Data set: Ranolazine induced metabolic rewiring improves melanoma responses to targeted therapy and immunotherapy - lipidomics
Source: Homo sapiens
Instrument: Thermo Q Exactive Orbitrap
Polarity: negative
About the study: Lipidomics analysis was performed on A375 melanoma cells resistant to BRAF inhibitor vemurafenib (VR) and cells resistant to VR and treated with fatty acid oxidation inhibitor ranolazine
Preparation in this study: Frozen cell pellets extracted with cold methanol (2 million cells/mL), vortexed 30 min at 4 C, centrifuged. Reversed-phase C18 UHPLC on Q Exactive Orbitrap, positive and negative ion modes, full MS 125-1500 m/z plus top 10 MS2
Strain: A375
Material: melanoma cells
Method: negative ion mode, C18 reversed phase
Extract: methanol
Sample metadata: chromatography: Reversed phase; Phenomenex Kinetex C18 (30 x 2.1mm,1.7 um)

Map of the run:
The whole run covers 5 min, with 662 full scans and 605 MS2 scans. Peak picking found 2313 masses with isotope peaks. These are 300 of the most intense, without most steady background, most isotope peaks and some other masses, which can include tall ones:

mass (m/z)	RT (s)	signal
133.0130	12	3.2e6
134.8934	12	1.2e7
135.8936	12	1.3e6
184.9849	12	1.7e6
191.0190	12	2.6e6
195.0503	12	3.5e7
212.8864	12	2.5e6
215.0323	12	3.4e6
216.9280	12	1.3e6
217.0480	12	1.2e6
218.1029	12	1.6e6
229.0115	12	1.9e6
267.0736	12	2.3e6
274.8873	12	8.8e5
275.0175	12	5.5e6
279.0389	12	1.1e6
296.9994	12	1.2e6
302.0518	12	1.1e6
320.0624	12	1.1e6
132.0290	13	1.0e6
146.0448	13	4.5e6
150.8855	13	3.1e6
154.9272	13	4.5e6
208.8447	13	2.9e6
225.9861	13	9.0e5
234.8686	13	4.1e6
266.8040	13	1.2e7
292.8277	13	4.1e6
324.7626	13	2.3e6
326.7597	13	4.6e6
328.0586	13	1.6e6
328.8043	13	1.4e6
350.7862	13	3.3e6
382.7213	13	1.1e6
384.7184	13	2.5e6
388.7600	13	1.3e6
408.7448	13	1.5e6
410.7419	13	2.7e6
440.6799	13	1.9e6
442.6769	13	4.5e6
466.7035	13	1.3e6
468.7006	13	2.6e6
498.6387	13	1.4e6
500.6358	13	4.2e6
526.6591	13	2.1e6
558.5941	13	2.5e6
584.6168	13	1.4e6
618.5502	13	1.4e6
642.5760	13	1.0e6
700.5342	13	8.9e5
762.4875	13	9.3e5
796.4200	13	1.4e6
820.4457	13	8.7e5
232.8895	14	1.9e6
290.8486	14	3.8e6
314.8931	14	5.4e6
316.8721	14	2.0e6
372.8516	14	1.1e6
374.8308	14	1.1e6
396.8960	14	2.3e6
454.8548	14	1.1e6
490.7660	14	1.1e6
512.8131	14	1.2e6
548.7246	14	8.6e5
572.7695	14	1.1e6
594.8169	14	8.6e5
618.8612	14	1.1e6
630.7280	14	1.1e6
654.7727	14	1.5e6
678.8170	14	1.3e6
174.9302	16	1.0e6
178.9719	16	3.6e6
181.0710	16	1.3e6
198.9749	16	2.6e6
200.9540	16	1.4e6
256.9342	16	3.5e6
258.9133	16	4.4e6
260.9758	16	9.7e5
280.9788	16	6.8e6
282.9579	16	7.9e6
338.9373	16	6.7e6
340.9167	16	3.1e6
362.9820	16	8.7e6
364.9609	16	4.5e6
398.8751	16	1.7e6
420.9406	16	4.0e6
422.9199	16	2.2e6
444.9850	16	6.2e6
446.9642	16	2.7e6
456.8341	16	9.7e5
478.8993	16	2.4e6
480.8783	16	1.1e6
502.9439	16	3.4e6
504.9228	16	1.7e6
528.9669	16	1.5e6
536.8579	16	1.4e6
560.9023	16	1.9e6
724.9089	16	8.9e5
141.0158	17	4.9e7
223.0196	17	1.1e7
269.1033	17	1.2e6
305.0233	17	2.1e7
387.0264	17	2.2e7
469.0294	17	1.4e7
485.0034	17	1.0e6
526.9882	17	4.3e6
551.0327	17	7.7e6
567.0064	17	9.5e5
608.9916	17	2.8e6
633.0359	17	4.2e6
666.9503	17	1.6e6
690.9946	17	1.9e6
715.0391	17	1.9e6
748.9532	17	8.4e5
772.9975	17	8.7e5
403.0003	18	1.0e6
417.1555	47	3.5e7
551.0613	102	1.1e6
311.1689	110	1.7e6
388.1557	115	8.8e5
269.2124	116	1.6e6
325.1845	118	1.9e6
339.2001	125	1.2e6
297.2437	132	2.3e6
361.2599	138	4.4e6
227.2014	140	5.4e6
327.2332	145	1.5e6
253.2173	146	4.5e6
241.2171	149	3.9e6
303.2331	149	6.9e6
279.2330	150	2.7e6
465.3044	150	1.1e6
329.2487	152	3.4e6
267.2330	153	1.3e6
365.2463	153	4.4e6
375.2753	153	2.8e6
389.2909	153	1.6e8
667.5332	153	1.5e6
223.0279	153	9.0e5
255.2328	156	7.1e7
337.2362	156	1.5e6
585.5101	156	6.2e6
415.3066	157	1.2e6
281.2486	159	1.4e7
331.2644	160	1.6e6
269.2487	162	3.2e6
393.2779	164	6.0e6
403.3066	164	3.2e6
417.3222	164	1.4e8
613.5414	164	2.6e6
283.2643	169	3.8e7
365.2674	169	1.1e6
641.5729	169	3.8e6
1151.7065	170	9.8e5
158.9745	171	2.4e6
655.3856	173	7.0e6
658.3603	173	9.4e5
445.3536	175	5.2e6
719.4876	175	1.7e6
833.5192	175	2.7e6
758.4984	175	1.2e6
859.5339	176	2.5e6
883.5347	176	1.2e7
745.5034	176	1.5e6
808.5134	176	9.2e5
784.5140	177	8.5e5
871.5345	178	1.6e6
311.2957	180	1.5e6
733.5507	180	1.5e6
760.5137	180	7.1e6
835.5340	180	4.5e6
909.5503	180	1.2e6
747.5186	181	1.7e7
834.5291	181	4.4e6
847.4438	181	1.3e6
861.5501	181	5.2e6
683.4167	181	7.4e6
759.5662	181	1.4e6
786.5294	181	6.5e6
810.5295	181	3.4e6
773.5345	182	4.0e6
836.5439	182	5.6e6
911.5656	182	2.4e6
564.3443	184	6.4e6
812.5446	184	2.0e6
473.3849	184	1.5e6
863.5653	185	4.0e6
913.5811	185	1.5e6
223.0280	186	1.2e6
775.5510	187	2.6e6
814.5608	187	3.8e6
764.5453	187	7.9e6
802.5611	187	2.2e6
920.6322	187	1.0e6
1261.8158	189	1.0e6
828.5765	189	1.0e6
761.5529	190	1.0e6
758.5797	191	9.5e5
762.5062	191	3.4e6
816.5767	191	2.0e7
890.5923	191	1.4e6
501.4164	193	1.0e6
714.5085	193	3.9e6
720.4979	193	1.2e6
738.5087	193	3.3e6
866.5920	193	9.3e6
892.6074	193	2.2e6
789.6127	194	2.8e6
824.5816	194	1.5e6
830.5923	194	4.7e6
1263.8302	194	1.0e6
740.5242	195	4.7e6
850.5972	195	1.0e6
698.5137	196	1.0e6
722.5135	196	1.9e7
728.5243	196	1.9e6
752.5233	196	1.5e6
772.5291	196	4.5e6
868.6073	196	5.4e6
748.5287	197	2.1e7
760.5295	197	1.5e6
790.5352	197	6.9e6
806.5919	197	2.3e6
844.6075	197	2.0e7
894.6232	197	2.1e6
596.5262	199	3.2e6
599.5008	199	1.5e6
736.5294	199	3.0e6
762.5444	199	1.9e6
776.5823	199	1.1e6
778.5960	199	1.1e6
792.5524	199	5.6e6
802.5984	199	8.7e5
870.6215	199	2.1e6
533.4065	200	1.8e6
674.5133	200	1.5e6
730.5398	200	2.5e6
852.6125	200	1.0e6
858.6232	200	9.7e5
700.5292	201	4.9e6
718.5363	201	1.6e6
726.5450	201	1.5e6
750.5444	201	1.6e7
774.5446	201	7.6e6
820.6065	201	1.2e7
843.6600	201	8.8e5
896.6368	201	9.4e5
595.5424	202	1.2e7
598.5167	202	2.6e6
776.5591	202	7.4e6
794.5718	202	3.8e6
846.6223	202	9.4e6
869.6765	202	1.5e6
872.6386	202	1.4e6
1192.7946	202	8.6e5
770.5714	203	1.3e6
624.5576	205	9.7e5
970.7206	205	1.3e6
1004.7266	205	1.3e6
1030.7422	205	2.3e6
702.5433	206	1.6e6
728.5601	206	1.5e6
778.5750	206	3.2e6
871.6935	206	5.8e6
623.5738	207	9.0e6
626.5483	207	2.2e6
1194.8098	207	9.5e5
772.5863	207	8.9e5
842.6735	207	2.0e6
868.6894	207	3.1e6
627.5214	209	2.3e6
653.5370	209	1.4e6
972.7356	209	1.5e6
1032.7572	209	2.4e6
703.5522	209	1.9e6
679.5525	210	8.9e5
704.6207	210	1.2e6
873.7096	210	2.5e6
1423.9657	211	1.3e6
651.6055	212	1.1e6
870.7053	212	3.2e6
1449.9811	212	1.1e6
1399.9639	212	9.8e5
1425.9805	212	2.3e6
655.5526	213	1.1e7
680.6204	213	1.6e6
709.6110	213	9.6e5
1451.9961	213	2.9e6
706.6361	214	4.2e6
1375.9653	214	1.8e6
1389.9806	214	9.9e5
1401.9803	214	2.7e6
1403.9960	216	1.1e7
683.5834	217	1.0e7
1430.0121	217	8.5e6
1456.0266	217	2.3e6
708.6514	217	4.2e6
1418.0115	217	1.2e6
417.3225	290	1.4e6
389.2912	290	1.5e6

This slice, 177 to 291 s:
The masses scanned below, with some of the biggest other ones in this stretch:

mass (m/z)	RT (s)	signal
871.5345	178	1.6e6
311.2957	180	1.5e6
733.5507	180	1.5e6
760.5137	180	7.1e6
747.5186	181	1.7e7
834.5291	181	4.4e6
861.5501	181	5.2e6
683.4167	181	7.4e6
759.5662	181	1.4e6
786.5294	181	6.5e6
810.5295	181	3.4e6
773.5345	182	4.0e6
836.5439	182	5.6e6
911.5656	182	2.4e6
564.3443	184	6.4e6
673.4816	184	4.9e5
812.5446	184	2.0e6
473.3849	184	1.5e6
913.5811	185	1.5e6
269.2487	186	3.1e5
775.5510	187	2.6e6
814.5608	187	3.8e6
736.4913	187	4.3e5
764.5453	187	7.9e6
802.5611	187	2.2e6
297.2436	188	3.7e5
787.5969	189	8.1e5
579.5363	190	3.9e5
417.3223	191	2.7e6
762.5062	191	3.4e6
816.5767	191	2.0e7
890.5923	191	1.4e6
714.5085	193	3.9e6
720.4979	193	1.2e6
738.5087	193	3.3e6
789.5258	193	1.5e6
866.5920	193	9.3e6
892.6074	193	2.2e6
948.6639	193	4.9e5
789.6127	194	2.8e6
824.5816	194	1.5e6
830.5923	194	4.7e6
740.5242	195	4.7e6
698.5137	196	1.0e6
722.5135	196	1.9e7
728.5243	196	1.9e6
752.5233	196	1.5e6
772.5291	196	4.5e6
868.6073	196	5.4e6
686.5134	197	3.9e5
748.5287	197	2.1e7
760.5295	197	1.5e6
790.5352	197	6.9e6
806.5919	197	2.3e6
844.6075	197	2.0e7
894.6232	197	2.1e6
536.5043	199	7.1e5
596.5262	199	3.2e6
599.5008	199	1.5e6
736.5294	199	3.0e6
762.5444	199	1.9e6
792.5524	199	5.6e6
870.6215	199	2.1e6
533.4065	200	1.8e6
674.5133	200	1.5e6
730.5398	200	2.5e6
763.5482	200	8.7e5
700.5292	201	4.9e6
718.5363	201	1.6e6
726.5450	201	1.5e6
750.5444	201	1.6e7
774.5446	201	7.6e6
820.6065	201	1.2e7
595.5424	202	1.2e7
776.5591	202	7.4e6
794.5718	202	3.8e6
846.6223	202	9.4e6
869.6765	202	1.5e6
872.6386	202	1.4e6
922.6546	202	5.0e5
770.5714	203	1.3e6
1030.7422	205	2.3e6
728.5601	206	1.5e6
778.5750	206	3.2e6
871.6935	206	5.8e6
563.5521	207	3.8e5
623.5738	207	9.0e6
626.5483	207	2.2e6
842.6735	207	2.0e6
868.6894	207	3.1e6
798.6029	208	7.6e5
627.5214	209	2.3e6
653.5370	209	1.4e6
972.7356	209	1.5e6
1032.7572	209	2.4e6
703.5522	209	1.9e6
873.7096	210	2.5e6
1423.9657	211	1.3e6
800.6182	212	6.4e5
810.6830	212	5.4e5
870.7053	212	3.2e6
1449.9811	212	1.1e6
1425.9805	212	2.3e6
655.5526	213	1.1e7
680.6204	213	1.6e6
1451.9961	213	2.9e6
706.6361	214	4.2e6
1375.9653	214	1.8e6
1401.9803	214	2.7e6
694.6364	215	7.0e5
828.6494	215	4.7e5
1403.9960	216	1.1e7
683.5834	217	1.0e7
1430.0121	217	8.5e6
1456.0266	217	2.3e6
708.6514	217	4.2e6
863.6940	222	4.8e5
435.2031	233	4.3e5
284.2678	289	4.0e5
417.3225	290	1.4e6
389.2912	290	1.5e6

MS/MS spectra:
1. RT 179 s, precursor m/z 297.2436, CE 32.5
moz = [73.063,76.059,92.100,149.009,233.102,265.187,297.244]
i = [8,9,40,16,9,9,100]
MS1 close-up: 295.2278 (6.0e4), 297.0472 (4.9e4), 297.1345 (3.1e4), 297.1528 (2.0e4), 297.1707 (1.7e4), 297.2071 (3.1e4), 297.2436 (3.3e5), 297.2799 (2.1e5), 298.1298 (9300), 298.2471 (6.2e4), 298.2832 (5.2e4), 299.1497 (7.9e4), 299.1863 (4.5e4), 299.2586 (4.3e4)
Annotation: Tentative composition C18H33O3-. The spectrum may be mixed.

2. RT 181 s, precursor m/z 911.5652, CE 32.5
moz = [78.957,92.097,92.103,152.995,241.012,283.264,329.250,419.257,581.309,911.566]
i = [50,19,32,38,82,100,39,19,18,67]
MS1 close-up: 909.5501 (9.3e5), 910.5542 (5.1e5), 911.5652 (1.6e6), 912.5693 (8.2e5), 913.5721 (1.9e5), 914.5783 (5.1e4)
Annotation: Level 3: PI 18:0_22:5 | C49H85O13P | [M-H]-.
Peaks: 911.566: precursor; 581.309: C27H50O11P-; 419.257: C21H40O6P-; 283.264: C18H35O2-; 241.012: C6H10O8P-; 152.995: C3H6O5P-

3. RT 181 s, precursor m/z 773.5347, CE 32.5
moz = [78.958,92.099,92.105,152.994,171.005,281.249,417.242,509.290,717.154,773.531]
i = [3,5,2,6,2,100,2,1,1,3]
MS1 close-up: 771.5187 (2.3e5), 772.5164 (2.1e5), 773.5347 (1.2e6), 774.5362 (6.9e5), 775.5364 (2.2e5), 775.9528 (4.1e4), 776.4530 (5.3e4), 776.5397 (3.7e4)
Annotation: phosphatidylglycerol (or its isomer BMP); PG 18:1_18:1; C42H79O10P; [M-H]-.
Peaks: 773.531: precursor; 281.249: C18H33O2-

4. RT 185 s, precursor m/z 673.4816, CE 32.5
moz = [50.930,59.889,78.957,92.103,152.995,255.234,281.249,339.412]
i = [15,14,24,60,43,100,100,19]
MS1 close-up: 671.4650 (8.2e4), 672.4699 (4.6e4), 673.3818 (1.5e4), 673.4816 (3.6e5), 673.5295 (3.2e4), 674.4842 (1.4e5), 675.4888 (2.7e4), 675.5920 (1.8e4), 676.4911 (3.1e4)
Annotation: Fragments are those of a phosphatidic acid. Mass fits PA 16:0_18:1, C37H71O8P, as [M-H]-.
Peaks: 281.249: C18H33O2-; 152.995: C3H6O5P-

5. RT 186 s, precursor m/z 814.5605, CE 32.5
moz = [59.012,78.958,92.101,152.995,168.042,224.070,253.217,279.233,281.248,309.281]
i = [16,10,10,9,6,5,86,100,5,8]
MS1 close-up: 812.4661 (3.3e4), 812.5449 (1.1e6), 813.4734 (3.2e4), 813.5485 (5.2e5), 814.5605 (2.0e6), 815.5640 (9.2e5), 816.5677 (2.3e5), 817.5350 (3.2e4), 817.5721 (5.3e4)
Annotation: C44H81NO10P-; most likely C42H78NO8P as [M+CH3COO]-. No structure assigned.
Peaks: 281.248: C18H33O2-; 279.233: C18H31O2-; 253.217: C16H29O2-; 224.070: C7H15NO5P-; 168.042: C4H11NO4P-; 152.995: C3H6O5P-

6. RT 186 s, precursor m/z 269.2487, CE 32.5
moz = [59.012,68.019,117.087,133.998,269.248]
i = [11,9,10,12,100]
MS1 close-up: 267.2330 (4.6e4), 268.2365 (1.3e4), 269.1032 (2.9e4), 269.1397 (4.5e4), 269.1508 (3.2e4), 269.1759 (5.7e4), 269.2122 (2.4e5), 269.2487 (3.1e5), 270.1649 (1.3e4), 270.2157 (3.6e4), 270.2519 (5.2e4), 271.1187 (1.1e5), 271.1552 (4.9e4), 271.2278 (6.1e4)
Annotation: Tentative composition C17H33O2-. The spectrum may be mixed.

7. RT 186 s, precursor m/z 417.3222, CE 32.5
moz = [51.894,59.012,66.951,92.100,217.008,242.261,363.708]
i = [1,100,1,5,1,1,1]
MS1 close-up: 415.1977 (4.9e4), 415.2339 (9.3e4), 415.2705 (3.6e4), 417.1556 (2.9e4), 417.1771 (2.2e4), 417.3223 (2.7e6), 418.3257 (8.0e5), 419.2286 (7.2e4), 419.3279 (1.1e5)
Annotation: Tentative composition C23H45O6-. A better scan would help confirm this.

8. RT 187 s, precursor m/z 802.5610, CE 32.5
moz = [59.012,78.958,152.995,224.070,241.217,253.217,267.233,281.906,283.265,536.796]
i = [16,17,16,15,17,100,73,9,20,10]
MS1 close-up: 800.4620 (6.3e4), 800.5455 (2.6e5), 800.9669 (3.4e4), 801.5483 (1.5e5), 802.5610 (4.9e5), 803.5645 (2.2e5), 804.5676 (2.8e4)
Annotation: C43H81NO10P-; most likely C42H80NO8P as [M+HCOO]-. No structure assigned.
Peaks: 267.233: C17H31O2-; 253.217: C16H29O2-; 241.217: C15H29O2-; 224.070: C7H15NO5P-; 152.995: C3H6O5P-

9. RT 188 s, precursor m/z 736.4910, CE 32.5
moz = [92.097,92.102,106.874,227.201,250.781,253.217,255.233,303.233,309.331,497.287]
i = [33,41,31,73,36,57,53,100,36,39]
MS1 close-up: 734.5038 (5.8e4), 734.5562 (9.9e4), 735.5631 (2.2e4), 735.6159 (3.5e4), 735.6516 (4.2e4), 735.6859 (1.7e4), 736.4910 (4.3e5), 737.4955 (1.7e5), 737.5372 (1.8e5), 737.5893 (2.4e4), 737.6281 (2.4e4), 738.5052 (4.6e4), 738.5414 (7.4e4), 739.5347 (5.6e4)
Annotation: [M+Na-2H]- of PE 34:2, C39H74NO8P. This ion alone may not settle the call.
Peaks: 303.233: C20H31O2-; 255.233: C16H31O2-; 253.217: C16H29O2-; 227.201: C14H27O2-

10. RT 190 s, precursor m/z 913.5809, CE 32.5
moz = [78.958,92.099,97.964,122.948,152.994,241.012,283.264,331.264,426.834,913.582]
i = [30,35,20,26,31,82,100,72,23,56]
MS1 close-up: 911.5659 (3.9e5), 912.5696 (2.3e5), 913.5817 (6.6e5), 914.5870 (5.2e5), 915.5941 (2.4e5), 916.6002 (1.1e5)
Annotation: Level 3: PI 18:0_22:4 | C49H87O13P | [M-H]-. Chain lengths come from the fragments; sn-positions and double-bond positions are open.
Peaks: 913.582: precursor; 331.264: C22H35O2-; 283.264: C18H35O2-; 241.012: C6H10O8P-; 122.948: CO5P-

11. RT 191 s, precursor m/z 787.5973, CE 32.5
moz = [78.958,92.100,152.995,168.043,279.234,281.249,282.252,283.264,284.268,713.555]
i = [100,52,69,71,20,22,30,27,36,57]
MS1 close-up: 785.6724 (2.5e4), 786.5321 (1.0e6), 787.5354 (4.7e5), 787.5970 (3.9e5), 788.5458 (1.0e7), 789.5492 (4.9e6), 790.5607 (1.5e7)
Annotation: The ion is C43H84N2O8P-. A better scan would help confirm this. The spectrum may be mixed.

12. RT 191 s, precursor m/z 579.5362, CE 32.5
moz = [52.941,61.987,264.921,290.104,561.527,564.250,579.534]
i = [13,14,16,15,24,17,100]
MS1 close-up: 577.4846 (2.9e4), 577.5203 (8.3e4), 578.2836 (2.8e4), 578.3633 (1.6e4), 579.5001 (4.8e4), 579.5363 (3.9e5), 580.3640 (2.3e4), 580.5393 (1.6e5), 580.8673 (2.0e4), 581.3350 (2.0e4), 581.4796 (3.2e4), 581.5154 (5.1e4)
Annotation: Tentative composition C37H71O4-.

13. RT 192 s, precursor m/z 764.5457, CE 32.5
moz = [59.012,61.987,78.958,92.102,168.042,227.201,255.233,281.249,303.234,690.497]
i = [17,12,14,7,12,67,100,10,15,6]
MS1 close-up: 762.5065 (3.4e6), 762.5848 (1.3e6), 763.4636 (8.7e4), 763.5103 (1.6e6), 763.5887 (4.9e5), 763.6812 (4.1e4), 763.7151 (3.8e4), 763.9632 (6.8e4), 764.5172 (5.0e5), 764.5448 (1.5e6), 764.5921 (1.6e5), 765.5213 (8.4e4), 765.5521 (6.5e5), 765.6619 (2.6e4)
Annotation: The ion is C40H79NO10P-.
Peaks: 281.249: C18H33O2-; 255.233: C16H31O2-; 227.201: C14H27O2-; 168.042: C4H11NO4P-

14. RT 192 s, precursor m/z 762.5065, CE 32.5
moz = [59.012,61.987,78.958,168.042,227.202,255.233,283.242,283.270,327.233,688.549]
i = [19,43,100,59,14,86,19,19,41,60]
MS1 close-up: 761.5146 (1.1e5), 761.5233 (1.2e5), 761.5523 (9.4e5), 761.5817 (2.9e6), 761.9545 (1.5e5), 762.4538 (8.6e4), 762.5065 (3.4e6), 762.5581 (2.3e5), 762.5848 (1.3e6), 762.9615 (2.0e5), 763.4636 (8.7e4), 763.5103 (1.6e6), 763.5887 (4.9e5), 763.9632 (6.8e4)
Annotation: phosphatidylethanolamine; PE 16:0_22:6; C43H74NO8P; [M-H]-.
Peaks: 283.242: C21H31-; 255.233: C16H31O2-; 227.202: C14H27O2-; 168.042: C4H11NO4P-

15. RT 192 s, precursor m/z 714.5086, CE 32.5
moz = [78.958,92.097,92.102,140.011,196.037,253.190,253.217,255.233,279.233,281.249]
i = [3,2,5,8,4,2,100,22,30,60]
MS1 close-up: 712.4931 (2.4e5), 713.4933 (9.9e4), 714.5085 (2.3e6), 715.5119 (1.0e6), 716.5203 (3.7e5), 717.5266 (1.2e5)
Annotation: phosphatidylethanolamine; PE 34:2; C39H74NO8P; [M-H]-.
Peaks: 281.249: C18H33O2-; 279.233: C18H31O2-; 255.233: C16H31O2-; 253.217: C16H29O2-; 140.011: C2H7NO4P-

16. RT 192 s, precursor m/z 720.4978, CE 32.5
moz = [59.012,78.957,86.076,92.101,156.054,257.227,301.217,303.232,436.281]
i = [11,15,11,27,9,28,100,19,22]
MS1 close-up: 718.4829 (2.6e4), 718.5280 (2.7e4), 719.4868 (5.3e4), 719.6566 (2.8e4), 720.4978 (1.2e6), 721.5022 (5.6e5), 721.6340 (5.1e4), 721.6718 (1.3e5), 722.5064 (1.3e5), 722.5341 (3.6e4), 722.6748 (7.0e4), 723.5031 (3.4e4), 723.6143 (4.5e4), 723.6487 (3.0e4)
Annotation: C41H71NO7P-; most likely C41H72NO7P as [M-H]-. No structure assigned.
Peaks: 303.232: C20H31O2-; 301.217: C20H29O2-; 257.227: C19H29-

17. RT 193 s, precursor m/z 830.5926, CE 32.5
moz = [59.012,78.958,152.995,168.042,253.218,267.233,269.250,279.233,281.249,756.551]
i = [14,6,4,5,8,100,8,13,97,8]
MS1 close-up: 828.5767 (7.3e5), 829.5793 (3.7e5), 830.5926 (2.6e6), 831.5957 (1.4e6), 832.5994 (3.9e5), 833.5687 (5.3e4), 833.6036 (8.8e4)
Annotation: [M+CH3COO]- of PC 17:1_18:1, C43H82NO8P (rule-based lipid annotation). Double-bond positions are not determined.
Peaks: 281.249: C18H33O2-; 267.233: C17H31O2-; 168.042: C4H11NO4P-

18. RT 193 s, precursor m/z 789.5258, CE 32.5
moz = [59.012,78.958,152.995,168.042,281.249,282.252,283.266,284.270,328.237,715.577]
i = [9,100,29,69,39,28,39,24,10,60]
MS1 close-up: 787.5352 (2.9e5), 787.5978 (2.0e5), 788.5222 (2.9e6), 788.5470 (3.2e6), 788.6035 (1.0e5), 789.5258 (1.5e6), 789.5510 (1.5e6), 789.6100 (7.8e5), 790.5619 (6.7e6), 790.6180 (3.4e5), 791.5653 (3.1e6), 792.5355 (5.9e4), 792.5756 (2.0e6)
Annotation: Tentative composition C45H75NO8P-. What was isolated is the M+1 isotope of that ion. The spectrum may be mixed.

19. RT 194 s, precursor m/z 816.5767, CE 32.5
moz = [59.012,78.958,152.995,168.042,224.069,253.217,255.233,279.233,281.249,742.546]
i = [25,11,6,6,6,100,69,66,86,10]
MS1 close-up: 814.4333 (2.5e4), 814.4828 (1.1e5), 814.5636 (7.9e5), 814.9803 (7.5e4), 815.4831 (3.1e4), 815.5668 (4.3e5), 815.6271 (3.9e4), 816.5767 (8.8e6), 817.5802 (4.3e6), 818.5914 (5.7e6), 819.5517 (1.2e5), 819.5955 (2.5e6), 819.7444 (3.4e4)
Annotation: C44H83NO10P-; most likely C42H80NO8P as [M+CH3COO]-. No structure assigned.
Peaks: 281.249: C18H33O2-; 279.233: C18H31O2-; 255.233: C16H31O2-; 253.217: C16H29O2-; 224.069: C7H15NO5P-; 168.042: C4H11NO4P-; 152.995: C3H6O5P-

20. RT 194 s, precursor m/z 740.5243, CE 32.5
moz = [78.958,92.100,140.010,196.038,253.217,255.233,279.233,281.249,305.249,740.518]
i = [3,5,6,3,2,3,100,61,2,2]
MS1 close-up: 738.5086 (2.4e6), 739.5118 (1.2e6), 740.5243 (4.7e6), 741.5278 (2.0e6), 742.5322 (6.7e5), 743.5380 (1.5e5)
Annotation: [M-H]- of PE 18:1_18:2, C41H76NO8P (rule-based lipid annotation).
Peaks: 740.518: precursor; 281.249: C18H33O2-; 279.233: C18H31O2-

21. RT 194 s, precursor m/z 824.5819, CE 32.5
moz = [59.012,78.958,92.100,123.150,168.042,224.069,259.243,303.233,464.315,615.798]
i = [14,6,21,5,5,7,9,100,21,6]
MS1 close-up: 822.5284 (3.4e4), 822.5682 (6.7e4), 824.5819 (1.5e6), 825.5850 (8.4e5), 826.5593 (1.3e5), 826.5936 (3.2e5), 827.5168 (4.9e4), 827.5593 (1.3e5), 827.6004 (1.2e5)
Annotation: C46H83NO9P-; most likely C44H80NO7P as [M+CH3COO]-. No structure assigned. Likely class: Glycerophospholipids.
Peaks: 303.233: C20H31O2-; 259.243: C19H31-; 224.069: C7H15NO5P-; 168.042: C4H11NO4P-

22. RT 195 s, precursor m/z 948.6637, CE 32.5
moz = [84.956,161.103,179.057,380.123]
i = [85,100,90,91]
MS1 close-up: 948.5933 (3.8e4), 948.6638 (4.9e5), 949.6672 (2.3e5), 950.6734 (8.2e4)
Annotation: Tentative composition C50H94NO15-. Much of the strong signal is not assigned to this ion.

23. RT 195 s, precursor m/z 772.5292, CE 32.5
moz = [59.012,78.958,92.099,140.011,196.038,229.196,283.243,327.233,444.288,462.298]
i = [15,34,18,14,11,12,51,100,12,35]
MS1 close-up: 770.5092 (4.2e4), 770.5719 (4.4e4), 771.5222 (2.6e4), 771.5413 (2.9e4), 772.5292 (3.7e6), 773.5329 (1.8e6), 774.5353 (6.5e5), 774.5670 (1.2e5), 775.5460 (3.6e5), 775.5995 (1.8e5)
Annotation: C45H75NO7P-; most likely C45H76NO7P as [M-H]-. No structure assigned.
Peaks: 462.298: C23H45NO6P-; 444.288: C23H43NO5P-; 327.233: C22H31O2-; 283.243: C21H31-; 229.196: C17H25-; 196.038: C5H11NO5P-; 140.011: C2H7NO4P-

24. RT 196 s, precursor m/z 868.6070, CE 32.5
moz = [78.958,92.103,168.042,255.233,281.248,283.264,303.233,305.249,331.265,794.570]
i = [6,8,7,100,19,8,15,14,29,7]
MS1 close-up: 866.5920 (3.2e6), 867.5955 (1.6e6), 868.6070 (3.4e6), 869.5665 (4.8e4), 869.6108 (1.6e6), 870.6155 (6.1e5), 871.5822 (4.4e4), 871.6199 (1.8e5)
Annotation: [M+CH3COO]- of PC 38:4, C46H84NO8P (rule-based lipid annotation).
Peaks: 794.570: C45H81NO8P- (C3H6O2 lost); 305.249: C20H33O2-; 303.233: C20H31O2-; 283.264: C18H35O2-; 281.248: C18H33O2-; 255.233: C16H31O2-; 168.042: C4H11NO4P-

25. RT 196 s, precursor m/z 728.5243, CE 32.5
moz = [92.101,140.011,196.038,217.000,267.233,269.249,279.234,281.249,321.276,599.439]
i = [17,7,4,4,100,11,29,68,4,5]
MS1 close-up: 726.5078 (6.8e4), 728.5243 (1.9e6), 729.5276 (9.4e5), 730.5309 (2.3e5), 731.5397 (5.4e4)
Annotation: Lipid: PE 17:1_18:1 (C40H76NO8P, [M-H]-). Double-bond positions are not determined.
Peaks: 281.249: C18H33O2-; 267.233: C17H31O2-; 196.038: C5H11NO5P-; 140.011: C2H7NO4P-

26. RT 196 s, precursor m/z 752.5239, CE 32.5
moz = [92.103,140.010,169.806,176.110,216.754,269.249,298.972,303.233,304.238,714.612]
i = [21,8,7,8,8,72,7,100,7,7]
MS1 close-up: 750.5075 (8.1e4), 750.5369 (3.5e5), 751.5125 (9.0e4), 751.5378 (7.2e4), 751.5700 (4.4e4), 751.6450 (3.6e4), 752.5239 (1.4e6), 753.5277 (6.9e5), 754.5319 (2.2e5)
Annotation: C42H75NO8P-; most likely C42H76NO8P as [M-H]-. No structure assigned. A better scan would help confirm this.
Peaks: 303.233: C20H31O2-

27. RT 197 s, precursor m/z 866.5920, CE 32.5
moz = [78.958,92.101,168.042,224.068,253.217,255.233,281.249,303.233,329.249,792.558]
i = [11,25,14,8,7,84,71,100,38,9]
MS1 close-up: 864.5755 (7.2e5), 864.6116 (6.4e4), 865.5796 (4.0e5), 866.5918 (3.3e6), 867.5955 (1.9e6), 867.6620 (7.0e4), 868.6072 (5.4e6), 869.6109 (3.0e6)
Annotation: C48H85NO10P-; most likely C46H82NO8P as [M+CH3COO]-. No structure assigned. Likely class: Glycerophospholipids.
Peaks: 303.233: C20H31O2-; 281.249: C18H33O2-; 255.233: C16H31O2-; 253.217: C16H29O2-; 168.042: C4H11NO4P-

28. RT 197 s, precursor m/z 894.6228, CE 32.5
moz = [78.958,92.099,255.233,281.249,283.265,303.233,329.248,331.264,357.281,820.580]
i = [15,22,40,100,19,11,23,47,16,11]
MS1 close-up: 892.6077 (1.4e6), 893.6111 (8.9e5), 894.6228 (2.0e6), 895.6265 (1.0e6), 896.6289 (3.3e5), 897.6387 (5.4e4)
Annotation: Fragments are those of a phosphatidylcholine. Mass fits PC 40:5, C48H86NO8P, as [M+CH3COO]-. Only the total of carbons and double bonds is known.
Peaks: 331.264: C22H35O2-; 329.248: C22H33O2-; 303.233: C20H31O2-; 281.249: C18H33O2-; 255.233: C16H31O2-

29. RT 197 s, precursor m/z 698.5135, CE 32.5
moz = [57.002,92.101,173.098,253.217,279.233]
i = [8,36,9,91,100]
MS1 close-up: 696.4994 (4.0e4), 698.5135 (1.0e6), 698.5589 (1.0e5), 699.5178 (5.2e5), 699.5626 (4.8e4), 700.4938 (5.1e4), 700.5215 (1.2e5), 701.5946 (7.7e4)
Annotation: Tentative composition C39H73NO7P-.
Peaks: 279.233: C18H31O2-; 253.217: C16H29O2-; 173.098: C12H13O-

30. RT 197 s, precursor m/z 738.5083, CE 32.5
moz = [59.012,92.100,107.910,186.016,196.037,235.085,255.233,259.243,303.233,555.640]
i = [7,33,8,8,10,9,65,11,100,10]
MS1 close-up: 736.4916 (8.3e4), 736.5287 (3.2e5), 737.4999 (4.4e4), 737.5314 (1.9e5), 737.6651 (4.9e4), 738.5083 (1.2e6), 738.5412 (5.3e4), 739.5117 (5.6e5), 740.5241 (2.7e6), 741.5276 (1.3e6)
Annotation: phosphatidylethanolamine; PE 16:0_20:4; C41H74NO8P; [M-H]-. Chain lengths come from the fragments; sn-positions and double-bond positions are open.
Peaks: 303.233: C20H31O2-; 259.243: C19H31-; 255.233: C16H31O2-; 196.037: C5H11NO5P-; 186.016: C3H9NO6P-

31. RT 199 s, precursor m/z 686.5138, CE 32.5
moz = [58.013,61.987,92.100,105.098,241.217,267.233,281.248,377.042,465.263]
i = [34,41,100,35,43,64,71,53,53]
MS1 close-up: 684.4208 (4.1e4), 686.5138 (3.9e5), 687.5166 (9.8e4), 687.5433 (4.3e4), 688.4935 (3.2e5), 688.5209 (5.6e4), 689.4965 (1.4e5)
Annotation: Tentative composition C38H73NO7P-.

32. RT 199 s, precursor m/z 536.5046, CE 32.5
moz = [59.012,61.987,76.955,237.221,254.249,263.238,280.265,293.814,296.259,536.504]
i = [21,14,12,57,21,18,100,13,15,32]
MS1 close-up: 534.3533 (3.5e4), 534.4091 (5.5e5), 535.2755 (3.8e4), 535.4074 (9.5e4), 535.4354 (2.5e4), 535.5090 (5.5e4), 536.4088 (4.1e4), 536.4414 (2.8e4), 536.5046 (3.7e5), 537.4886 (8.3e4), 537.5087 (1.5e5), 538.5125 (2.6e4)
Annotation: The ion is C34H66NO3-.
Peaks: 536.504: precursor; 296.259: C18H34NO2-; 280.265: C18H34NO-; 263.238: C18H31O-; 254.249: C16H32NO-; 237.221: C16H29O-

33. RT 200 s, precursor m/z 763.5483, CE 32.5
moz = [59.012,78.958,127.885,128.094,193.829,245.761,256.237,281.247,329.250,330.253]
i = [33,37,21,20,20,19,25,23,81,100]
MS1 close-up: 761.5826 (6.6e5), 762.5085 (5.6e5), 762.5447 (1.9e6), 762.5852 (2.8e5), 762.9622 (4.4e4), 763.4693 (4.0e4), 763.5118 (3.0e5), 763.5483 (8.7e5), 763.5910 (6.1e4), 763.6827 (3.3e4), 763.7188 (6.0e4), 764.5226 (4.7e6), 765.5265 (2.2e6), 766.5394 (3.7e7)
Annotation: Tentative composition C44H77NO7P-. What was isolated is the M+1 isotope of that ion.

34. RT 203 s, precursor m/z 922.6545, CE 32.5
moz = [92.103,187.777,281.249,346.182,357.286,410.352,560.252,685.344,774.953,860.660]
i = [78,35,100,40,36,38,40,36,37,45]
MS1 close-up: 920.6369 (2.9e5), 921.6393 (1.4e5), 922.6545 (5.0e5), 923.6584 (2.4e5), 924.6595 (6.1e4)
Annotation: Likely the lipid PE 46:5 (C51H92NO8P, [M+HCOO]-). Much of the strong signal is not assigned to this ion.

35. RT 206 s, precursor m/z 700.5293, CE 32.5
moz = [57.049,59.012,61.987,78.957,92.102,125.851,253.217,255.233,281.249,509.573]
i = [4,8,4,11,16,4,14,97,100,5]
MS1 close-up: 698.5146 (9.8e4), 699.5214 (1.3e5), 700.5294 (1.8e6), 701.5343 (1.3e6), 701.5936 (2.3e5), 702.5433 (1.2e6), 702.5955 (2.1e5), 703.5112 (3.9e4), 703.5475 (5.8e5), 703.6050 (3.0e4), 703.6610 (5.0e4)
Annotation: C39H75NO7P-; most likely C39H76NO7P as [M-H]-. No structure assigned.
Peaks: 281.249: C18H33O2-; 255.233: C16H31O2-; 253.217: C16H29O2-

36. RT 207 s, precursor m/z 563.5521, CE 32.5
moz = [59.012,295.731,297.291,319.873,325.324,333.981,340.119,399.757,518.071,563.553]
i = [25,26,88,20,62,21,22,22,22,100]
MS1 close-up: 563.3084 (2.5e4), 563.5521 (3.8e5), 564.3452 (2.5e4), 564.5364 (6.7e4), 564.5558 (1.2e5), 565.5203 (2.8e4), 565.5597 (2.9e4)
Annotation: Tentative composition C36H71N2O2-. This ion alone may not settle the call.

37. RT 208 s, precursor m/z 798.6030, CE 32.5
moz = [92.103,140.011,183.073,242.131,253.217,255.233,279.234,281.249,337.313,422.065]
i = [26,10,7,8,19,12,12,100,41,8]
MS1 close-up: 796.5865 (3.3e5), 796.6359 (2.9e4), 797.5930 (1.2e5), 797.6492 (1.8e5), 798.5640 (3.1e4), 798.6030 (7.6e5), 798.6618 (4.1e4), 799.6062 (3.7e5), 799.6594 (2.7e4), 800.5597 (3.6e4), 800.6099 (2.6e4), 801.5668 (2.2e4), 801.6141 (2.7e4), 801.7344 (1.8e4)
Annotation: The ion is C45H85NO8P-.

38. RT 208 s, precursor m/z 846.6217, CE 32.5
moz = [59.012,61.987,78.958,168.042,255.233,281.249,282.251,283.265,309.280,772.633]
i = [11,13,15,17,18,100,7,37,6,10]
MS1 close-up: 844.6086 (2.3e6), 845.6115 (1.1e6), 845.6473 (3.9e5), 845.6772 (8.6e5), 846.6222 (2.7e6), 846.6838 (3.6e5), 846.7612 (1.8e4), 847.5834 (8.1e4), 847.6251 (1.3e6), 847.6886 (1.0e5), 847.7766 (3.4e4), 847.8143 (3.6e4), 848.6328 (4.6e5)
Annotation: The ion is C46H89NO10P-.
Peaks: 309.280: C20H37O2-; 283.265: C18H35O2-; 281.249: C18H33O2-; 255.233: C16H31O2-; 168.042: C4H11NO4P-

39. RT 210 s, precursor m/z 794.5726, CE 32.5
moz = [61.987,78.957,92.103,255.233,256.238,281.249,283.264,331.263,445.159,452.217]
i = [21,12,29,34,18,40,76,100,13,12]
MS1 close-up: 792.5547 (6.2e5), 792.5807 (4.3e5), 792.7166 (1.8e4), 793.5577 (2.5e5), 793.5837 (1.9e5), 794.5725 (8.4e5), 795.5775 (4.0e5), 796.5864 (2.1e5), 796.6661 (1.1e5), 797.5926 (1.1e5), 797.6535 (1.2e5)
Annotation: The ion is C45H81NO8P-. Likely class: Glycerophospholipids.
Peaks: 331.263: C22H35O2-; 283.264: C18H35O2-; 255.233: C16H31O2-

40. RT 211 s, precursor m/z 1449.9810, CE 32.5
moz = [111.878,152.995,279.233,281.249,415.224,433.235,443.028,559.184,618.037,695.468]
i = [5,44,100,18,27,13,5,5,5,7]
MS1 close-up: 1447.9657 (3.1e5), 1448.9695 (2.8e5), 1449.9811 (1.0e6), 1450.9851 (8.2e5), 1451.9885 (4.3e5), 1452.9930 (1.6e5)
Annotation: C81H143O17P2-; most likely C81H144O17P2 as [M-H]-. No structure assigned. Likely class: Glycerophospholipids. A better scan would help confirm this.
Peaks: 433.235: C21H38O7P-; 415.224: C21H36O6P-; 281.249: C18H33O2-; 279.233: C18H31O2-; 152.995: C3H6O5P-

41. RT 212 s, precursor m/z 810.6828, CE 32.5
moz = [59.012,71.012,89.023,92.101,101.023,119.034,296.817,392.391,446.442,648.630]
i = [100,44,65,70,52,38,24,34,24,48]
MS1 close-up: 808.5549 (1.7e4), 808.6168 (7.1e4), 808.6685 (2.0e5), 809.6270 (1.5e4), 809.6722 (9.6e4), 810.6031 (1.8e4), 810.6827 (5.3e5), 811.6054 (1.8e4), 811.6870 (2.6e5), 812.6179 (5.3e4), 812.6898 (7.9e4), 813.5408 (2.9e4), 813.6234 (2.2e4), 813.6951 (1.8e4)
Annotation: Tentative composition C48H92NO8-.

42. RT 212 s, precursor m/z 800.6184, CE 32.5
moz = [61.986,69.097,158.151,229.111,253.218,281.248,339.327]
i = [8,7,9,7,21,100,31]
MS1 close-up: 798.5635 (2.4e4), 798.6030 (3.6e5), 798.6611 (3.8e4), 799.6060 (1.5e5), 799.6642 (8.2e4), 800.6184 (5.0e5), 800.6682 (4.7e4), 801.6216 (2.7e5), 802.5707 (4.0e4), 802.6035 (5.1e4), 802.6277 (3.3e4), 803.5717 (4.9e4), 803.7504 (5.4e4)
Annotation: C45H87NO8P-; most likely C45H88NO8P as [M-H]-. No structure assigned.
Peaks: 339.327: C22H43O2-; 281.248: C18H33O2-; 253.218: C16H29O2-

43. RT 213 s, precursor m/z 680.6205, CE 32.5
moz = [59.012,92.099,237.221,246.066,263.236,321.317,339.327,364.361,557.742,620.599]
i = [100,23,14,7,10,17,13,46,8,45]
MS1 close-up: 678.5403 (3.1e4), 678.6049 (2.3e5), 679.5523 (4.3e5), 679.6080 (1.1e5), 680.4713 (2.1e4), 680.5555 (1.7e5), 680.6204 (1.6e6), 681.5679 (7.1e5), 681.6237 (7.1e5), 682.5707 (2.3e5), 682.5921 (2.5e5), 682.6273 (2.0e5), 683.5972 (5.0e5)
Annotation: Tentative composition C42H82NO5-. This ion alone may not settle the call.

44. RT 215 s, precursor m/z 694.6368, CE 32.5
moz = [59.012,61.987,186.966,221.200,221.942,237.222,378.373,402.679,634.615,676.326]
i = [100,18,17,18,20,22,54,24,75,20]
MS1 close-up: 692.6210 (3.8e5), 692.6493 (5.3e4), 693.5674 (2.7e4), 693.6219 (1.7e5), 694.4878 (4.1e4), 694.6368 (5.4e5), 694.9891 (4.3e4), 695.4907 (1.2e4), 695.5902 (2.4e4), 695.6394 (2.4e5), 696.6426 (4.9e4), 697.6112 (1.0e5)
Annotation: Tentative composition C43H84NO5-. A better scan would help confirm this.

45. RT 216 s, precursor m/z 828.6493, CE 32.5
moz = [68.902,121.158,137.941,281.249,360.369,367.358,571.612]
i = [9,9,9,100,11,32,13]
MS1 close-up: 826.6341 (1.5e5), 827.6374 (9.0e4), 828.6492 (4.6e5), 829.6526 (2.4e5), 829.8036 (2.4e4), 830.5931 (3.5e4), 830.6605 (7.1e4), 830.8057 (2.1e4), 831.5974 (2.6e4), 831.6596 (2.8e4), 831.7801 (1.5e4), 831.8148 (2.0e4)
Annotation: [M-H]- of PE 42:1, C47H92NO8P.
Peaks: 367.358: C24H47O2-; 281.249: C18H33O2-

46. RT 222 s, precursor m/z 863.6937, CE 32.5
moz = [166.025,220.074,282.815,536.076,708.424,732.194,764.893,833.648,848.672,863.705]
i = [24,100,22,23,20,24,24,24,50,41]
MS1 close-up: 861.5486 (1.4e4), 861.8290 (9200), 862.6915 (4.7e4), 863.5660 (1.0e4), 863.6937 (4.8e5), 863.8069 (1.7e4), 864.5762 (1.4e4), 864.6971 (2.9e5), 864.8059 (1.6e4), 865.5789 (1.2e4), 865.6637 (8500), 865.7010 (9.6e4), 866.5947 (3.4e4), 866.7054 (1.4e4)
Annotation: The ion is C59H91O4-. A better scan would help confirm this.

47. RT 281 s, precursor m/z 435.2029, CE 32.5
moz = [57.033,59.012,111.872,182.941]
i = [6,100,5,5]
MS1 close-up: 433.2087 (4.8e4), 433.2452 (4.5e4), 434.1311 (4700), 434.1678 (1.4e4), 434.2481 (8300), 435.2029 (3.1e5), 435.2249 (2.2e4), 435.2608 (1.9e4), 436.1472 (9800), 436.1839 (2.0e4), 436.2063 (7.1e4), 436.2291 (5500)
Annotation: Tentative composition C23H31O8-.

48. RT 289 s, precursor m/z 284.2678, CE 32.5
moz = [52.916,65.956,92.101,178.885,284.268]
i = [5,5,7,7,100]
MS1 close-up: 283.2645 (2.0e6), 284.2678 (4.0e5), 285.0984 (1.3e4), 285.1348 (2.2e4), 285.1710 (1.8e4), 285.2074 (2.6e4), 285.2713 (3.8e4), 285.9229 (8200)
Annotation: Tentative composition C18H35O2-. What was isolated is the M+1 isotope of that ion.

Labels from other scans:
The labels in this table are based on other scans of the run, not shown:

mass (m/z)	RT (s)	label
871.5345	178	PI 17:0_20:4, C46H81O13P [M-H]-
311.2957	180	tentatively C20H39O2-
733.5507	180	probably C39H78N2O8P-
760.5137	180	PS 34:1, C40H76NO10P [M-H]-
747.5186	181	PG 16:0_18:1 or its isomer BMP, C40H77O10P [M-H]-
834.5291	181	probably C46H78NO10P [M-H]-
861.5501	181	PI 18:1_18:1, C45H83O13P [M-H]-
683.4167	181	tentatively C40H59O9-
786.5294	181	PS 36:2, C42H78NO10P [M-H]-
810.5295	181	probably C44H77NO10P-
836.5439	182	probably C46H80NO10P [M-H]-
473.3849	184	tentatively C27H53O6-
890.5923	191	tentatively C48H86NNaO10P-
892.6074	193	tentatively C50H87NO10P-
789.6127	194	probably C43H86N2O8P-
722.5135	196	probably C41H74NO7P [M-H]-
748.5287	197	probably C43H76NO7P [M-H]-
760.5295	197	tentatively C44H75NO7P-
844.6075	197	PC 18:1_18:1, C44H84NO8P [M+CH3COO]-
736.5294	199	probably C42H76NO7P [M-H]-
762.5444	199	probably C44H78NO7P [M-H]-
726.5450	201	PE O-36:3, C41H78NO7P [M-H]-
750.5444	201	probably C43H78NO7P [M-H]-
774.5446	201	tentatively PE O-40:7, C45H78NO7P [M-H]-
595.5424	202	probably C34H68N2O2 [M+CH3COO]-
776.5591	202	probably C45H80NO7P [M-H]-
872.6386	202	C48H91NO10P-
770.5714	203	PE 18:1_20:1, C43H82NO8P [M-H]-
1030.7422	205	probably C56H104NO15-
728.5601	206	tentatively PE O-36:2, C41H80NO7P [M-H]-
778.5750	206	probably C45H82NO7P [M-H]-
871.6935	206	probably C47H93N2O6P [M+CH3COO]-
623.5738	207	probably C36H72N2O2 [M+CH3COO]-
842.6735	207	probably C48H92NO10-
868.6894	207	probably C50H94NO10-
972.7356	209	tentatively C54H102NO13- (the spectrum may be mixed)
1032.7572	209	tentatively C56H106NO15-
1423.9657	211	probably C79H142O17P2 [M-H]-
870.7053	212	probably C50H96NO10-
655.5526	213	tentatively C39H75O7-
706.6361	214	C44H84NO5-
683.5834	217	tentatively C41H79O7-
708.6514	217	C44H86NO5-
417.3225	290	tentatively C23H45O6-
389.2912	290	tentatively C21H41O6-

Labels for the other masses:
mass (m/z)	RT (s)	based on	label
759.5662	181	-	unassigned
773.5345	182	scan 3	PG 18:1_18:1 or its isomer BMP, C42H79O10P [M-H]-
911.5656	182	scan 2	PI 18:0_22:5, C49H85O13P [M-H]-
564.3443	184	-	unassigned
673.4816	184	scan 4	PA 16:0_18:1, C37H71O8P [M-H]-
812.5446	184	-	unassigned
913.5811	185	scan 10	PI 18:0_22:4, C49H87O13P [M-H]-
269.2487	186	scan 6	tentatively C17H33O2- (the spectrum may be mixed)
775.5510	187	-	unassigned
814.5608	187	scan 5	probably C42H78NO8P [M+CH3COO]-
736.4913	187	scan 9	likely PE 34:2, C39H74NO8P [M+Na-2H]-
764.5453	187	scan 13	C40H79NO10P-
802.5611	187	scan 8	probably C42H80NO8P [M+HCOO]-
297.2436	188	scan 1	tentatively C18H33O3- (the spectrum may be mixed)
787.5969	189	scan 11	probably C43H84N2O8P- (the spectrum may be mixed)
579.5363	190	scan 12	tentatively C37H71O4-
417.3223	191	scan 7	tentatively C23H45O6-
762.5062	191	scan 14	PE 16:0_22:6, C43H74NO8P [M-H]-
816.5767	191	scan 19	probably C42H80NO8P [M+CH3COO]-
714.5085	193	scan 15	PE 34:2, C39H74NO8P [M-H]-
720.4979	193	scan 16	probably C41H72NO7P [M-H]-
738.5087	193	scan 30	PE 16:0_20:4, C41H74NO8P [M-H]-
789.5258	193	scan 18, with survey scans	probably an isotope peak of 788.5220
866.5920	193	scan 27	probably C46H82NO8P [M+CH3COO]-
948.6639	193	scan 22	tentatively C50H94NO15- (the spectrum may be mixed)
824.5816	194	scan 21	probably C44H80NO7P [M+CH3COO]-
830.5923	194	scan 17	PC 17:1_18:1, C43H82NO8P [M+CH3COO]-
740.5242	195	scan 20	PE 18:1_18:2, C41H76NO8P [M-H]-
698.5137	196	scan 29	tentatively C39H73NO7P-
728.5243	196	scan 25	PE 17:1_18:1, C40H76NO8P [M-H]-
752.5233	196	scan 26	probably C42H76NO8P [M-H]-
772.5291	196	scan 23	probably C45H76NO7P [M-H]-
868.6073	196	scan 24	PC 38:4, C46H84NO8P [M+CH3COO]-
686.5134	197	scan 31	tentatively C38H73NO7P-
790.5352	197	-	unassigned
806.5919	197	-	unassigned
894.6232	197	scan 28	PC 40:5, C48H86NO8P [M+CH3COO]-
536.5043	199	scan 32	C34H66NO3-, which with 596.5262 and 599.5008 fits [M-H]- of C34H67NO3
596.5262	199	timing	probably [M+CH3COO]- of the molecule that gives 536.5043 (C34H67NO3)
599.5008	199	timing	probably [M+NO3]- of the molecule that gives 536.5043 (C34H67NO3)
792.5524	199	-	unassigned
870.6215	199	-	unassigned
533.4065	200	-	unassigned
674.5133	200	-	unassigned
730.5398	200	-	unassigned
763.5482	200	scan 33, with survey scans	probably an isotope peak of 762.5444
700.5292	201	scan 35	probably C39H76NO7P [M-H]-
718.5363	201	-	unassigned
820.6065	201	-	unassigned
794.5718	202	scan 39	C45H81NO8P-
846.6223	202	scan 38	C46H89NO10P-
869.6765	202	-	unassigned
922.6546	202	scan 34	likely PE 46:5, C51H92NO8P [M+HCOO]- (the spectrum may be mixed)
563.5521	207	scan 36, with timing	probably [M-H]- of the molecule that gives 623.5738 (C36H72N2O2)
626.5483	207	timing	probably [M+NO3]- of the molecule that gives 623.5738 (C36H72N2O2)
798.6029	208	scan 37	probably C45H85NO8P-
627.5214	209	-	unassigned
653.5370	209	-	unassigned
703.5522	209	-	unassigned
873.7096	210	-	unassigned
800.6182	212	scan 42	probably C45H88NO8P [M-H]-
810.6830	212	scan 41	tentatively C48H92NO8-
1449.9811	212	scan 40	probably C81H144O17P2 [M-H]-
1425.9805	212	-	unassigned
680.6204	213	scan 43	tentatively C42H82NO5-
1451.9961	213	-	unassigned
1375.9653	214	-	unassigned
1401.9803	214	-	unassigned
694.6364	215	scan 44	tentatively C43H84NO5-
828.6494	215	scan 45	PE 42:1, C47H92NO8P [M-H]-
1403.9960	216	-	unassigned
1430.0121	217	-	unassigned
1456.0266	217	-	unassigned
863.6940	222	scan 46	probably C59H91O4-
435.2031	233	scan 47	tentatively C23H31O8-
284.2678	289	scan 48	perhaps an isotope peak of C18H35O2-

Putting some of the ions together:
- At 199 s, 3 masses probably come from one molecule, C34H67NO3: 536.5043 [M-H]-, 596.5262 [M+CH3COO]- and 599.5008 [M+NO3]-.
- At 207 s, 3 masses probably come from one molecule, C36H72N2O2: 623.5738 [M+CH3COO]-, 563.5521 [M-H]- and 626.5483 [M+NO3]-.